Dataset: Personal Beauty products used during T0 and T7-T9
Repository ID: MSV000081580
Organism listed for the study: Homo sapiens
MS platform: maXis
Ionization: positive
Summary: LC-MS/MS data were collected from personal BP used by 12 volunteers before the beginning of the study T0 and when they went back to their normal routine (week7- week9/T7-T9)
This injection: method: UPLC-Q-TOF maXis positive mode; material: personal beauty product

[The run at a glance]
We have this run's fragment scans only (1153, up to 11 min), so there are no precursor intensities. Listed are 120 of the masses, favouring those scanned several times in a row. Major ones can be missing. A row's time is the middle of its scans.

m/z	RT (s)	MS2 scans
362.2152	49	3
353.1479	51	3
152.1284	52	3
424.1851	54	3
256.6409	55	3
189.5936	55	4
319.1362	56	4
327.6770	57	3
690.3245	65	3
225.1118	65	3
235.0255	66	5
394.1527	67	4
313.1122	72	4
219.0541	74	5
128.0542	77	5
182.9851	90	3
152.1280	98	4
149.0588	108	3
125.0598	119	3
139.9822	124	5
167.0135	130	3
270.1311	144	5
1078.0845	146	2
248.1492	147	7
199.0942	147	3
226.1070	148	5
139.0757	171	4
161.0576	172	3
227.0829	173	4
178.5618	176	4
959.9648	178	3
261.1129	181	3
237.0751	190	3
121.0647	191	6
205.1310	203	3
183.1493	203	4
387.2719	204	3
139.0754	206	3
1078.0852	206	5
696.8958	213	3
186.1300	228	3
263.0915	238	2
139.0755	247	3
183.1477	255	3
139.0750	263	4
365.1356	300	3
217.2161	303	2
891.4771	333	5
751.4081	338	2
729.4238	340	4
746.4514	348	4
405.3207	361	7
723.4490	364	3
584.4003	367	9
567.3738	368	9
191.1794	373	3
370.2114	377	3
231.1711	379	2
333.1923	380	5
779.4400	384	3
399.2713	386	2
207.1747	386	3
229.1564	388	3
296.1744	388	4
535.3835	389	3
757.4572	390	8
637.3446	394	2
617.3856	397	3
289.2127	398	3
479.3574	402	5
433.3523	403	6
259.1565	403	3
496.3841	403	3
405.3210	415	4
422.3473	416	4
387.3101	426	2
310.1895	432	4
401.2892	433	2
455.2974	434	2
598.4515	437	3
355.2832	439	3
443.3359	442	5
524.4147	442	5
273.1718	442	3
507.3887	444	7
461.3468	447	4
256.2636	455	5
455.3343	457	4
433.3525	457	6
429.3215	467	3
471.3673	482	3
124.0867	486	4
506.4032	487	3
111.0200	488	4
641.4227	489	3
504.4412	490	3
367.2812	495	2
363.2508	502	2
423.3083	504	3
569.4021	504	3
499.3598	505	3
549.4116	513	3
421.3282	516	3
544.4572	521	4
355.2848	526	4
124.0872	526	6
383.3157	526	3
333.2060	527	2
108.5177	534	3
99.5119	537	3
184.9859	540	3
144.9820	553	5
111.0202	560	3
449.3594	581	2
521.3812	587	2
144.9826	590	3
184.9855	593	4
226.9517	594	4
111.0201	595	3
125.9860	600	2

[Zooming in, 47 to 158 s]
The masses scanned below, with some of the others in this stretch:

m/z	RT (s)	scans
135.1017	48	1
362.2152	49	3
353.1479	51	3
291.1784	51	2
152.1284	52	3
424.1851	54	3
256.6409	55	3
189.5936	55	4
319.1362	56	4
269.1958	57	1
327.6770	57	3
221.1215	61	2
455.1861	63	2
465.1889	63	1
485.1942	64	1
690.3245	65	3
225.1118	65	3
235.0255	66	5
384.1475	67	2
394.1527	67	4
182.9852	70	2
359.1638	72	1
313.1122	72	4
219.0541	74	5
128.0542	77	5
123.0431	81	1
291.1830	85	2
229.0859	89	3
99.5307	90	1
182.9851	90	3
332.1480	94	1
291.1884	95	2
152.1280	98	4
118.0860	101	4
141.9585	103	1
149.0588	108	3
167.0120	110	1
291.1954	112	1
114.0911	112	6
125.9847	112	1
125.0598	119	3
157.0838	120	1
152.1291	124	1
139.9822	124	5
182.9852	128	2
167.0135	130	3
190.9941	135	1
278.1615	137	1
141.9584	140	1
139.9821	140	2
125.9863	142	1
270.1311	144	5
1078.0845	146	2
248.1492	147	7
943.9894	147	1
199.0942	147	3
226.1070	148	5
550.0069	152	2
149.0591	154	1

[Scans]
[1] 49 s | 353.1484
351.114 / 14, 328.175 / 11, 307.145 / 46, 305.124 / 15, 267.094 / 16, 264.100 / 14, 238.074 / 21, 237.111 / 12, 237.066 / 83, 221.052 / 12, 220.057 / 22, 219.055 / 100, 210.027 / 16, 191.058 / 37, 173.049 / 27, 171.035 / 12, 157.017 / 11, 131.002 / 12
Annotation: Ion formula probably C20H21N2O4+. Confidence 0.71.
Peak assignments: 307.145 = C19H19N2O2+ (CH2O2 lost) | 267.094 = C19H11N2+ | 264.100 = C17H14NO2+ (C3H7NO2 lost) | 237.111 = C13H17O4+ | 237.066 = C14H9N2O2+

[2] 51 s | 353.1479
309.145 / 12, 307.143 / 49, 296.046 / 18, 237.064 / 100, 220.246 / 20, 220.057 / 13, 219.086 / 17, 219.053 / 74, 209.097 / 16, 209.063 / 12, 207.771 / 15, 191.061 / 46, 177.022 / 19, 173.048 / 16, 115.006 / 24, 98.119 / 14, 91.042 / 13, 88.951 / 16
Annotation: Ion formula probably C20H21N2O4+. This scan alone may not settle the call. Confidence 0.70.
Peak assignments: 307.143 = C19H19N2O2+ (CH2O2 lost) | 237.064 = C14H9N2O2+ | 209.097 = C15H13O+ | 191.061 = C13H7N2+

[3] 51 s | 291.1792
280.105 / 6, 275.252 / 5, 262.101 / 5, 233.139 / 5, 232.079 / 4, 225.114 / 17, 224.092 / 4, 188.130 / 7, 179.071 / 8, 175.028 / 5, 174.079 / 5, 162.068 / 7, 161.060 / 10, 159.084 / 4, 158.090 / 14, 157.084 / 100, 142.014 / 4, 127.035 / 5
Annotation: Ion formula probably C12H28NaO6+. Another ion of the same compound would help confirm this. Confidence 0.87.
Peak assignments: 157.084 = C6H14NaO3+

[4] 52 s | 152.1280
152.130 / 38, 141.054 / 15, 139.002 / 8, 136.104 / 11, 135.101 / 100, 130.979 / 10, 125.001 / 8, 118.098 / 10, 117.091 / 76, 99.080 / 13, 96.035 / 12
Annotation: Ion C6H18NO3+, likely [M+NH4]+ of C6H14O3; structure open. Confidence 0.79. Class: Organooxygen compounds.
Ranked candidates for C6H14O3 [M+NH4]+: 1,1'-oxydi-2-propanol, CC(O)COCC(C)O, p=0.17 | poly(propylene glycol) macromolecule, CC(O)COC(C)CO, p=0.12 | 3-(3-hydroxypropoxy)propan-1-ol, OCCCOCCCO, p=0.07 | not listed, p=0.64
Peak assignments: 135.101 = C6H15O3+ (NH3 lost) | 117.091 = C6H13O2+ (H2O + NH3 lost) | 99.080 = C6H11O+ (2 H2O + NH3 lost)

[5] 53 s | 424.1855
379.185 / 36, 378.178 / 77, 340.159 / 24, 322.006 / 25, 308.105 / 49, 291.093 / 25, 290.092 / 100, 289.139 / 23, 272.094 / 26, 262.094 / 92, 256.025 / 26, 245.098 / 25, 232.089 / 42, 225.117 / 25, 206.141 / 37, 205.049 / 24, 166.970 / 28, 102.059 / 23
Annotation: Mass differences fit CH2O2 to 378.178. Formula candidates: C16H31N3O8P+ 0.10. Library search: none.

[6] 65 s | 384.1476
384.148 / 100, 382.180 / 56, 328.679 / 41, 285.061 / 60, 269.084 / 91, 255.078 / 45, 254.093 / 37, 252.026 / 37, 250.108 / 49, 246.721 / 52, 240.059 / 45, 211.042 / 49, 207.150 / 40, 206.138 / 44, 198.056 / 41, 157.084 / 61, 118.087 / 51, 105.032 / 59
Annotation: By mass alone: 118.087 C5H12NO2+. No confident formula. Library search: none.

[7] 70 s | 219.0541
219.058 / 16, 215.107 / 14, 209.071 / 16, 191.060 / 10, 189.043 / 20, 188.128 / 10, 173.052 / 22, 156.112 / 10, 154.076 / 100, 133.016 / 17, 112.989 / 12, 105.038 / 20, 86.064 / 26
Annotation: Mass differences fit CO to 191.060, CH2O to 189.043. No confident formula. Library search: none.

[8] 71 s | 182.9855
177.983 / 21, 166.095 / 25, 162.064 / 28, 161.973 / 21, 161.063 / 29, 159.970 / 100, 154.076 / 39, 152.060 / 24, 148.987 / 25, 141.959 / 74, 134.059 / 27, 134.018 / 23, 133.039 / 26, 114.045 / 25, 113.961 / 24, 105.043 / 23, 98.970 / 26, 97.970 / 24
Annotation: Likely inorganic or metal-containing ion. This scan alone may not settle the call. Confidence 0.78.

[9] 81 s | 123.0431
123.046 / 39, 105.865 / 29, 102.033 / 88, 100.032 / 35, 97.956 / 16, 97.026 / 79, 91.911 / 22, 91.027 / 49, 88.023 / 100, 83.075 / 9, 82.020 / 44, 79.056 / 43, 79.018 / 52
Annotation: By mass alone: 79.018 C5H3O+. No confident formula. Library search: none.

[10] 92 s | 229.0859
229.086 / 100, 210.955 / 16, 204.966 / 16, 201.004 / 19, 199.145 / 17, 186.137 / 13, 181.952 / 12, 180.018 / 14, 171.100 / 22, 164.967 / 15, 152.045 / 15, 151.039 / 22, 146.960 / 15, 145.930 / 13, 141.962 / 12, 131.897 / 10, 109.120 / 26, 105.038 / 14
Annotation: Ion formula probably C14H13O3+. This scan alone may not settle the call. Much of the strong signal is not assigned to this ion.

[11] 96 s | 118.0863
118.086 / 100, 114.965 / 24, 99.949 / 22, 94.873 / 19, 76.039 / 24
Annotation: Ion formula probably C5H12NO2+.

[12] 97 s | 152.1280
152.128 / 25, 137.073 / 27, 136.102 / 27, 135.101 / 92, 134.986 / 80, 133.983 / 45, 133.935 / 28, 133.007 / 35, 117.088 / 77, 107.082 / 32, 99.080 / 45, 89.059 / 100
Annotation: Ion formula probably C6H18NO3+.

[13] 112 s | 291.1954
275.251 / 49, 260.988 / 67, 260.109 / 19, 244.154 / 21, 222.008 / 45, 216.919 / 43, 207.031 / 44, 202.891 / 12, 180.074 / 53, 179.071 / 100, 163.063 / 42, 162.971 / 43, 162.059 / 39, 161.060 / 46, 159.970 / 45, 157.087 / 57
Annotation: Ion C18H27O3+, likely [M+H]+ of C18H26O3; structure open. Much of the strong signal is not assigned to this ion.

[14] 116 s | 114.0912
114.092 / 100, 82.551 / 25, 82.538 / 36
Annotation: Ion formula probably C6H12NO+. This scan alone may not settle the call.

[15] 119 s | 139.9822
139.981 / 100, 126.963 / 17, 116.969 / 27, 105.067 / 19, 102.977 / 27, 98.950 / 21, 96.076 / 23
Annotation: Likely inorganic or metal-containing ion. This scan alone may not settle the call. Confidence 0.66.

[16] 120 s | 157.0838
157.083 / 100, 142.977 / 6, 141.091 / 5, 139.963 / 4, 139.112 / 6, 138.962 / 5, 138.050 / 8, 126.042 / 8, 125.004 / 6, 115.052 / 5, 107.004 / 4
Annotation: Ion formula probably C6H14NaO3+. Another ion of the same compound would help confirm this.

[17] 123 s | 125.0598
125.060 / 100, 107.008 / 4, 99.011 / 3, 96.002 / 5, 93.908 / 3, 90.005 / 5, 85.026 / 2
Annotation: Ion formula probably C7H9O2+.

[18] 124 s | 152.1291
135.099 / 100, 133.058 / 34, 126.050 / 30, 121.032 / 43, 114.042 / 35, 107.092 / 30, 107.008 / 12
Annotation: Ion formula probably C6H18NO3+. This scan alone may not settle the call. Much of the strong signal is not assigned to this ion.

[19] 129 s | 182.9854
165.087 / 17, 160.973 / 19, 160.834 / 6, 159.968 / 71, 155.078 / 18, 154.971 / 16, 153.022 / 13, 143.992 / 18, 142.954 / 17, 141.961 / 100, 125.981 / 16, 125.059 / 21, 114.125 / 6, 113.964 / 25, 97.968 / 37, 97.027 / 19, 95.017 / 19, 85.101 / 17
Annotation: Likely inorganic or metal-containing ion. This scan alone may not settle the call. Confidence 0.74.

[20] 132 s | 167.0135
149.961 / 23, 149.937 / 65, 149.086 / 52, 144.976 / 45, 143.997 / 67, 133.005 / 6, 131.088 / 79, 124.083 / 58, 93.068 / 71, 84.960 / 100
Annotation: Probably not a sample metabolite as such: calcium adduct ion, CaC5H7N2O2+. This scan alone may not settle the call. Confidence 0.82.

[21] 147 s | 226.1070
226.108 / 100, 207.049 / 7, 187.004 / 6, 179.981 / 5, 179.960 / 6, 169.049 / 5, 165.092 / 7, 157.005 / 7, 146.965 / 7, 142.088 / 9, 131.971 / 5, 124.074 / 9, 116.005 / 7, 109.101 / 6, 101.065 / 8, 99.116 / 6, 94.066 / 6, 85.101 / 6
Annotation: Mass differences fit C5H8O4 to 94.066. By mass alone: 109.101 C8H13+, 99.116 C7H15+, 94.066 C6H8N+, 85.101 C6H13+. No confident formula. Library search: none.

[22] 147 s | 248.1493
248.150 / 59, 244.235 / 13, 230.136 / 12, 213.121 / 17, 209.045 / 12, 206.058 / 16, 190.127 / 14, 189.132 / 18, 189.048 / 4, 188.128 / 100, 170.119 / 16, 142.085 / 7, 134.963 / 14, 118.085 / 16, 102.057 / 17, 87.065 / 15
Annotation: Ion formula probably C11H22NO5+.

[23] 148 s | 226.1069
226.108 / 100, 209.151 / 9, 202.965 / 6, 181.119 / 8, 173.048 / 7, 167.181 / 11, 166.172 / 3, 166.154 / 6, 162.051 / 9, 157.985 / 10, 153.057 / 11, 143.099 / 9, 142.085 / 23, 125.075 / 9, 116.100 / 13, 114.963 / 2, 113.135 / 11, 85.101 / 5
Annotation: By mass alone: 85.101 C6H13+. No confident formula. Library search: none.

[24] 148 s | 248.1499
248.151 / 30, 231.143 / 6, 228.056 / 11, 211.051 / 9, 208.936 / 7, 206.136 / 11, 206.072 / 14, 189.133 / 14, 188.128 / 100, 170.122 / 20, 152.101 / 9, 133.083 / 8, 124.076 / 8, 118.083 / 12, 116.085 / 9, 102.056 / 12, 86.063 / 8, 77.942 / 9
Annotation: Mass differences fit C2H4O2 to 188.128. By mass alone: 102.056 C4H8NO2+. No confident formula. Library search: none.

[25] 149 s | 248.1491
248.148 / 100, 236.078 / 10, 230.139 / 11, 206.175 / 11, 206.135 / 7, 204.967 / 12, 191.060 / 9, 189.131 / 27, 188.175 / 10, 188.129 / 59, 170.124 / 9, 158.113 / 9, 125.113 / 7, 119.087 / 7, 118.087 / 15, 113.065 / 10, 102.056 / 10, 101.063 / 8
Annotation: Ion formula probably C11H22NO5+.

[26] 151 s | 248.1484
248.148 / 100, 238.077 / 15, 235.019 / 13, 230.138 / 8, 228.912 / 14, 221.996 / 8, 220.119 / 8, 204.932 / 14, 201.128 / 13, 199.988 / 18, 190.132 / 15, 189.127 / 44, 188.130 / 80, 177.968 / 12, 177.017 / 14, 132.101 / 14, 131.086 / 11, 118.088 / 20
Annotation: Mass differences fit H2O to 230.138. By mass alone: 131.086 C10H11+. No confident formula. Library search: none.

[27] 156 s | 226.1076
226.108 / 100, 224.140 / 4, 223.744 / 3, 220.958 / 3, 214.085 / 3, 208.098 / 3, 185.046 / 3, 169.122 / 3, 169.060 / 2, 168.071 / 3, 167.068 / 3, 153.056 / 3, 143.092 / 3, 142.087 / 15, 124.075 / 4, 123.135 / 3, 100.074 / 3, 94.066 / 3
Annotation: Ion formula probably C11H16NO4+.

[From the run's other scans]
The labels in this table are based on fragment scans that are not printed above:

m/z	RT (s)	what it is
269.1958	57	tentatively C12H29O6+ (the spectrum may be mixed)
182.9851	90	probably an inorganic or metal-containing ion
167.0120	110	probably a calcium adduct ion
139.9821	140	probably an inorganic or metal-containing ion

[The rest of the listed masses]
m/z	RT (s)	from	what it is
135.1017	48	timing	probably [M+H]+ of the molecule that gives 152.1284 (C6H14O3)
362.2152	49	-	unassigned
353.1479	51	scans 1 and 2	tentatively C20H21N2O4+
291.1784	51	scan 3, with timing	probably [2M+Na]+ of the molecule that gives 152.1284 (C6H14O3)
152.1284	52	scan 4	probably C6H14O3 [M+NH4]+
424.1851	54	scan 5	unassigned
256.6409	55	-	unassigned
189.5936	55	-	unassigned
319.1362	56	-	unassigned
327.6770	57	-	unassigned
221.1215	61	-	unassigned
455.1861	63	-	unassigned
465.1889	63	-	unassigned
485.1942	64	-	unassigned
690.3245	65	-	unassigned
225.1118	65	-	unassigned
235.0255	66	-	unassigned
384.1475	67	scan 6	unassigned
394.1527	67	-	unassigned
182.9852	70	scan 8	probably an inorganic or metal-containing ion
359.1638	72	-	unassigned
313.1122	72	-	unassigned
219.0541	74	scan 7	unassigned
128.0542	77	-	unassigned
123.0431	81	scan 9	unassigned
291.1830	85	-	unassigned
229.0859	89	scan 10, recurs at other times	tentatively C14H13O3+ (the spectrum may be mixed) (perhaps background, or a peak's tail)
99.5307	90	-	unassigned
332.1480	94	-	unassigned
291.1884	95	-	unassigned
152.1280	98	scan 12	tentatively C6H18NO3+
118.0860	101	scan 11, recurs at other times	tentatively C5H12NO2+ (perhaps background, or a peak's tail)
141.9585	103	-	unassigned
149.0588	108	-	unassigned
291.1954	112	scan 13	probably C18H26O3 [M+H]+ (the spectrum may be mixed)
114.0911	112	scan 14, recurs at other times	tentatively C6H12NO+ (perhaps background, or a peak's tail)
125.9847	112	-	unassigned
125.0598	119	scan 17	tentatively C7H9O2+
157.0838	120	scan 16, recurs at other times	tentatively C6H14NaO3+ (perhaps background, or a peak's tail)
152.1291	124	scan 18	tentatively C6H18NO3+ (the spectrum may be mixed)
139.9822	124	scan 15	probably an inorganic or metal-containing ion
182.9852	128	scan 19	probably an inorganic or metal-containing ion
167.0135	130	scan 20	probably a calcium adduct ion
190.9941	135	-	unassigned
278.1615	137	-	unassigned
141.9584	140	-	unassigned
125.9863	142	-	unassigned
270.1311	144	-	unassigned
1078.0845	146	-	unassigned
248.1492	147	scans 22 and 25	tentatively C11H22NO5+
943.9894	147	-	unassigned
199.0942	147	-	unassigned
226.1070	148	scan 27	tentatively C11H16NO4+
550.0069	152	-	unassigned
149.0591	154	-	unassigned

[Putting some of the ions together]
- At 52 s, 3 masses probably come from one molecule, C6H14O3: 152.1284 [M+NH4]+, 135.1017 [M+H]+ and 291.1784 [2M+Na]+.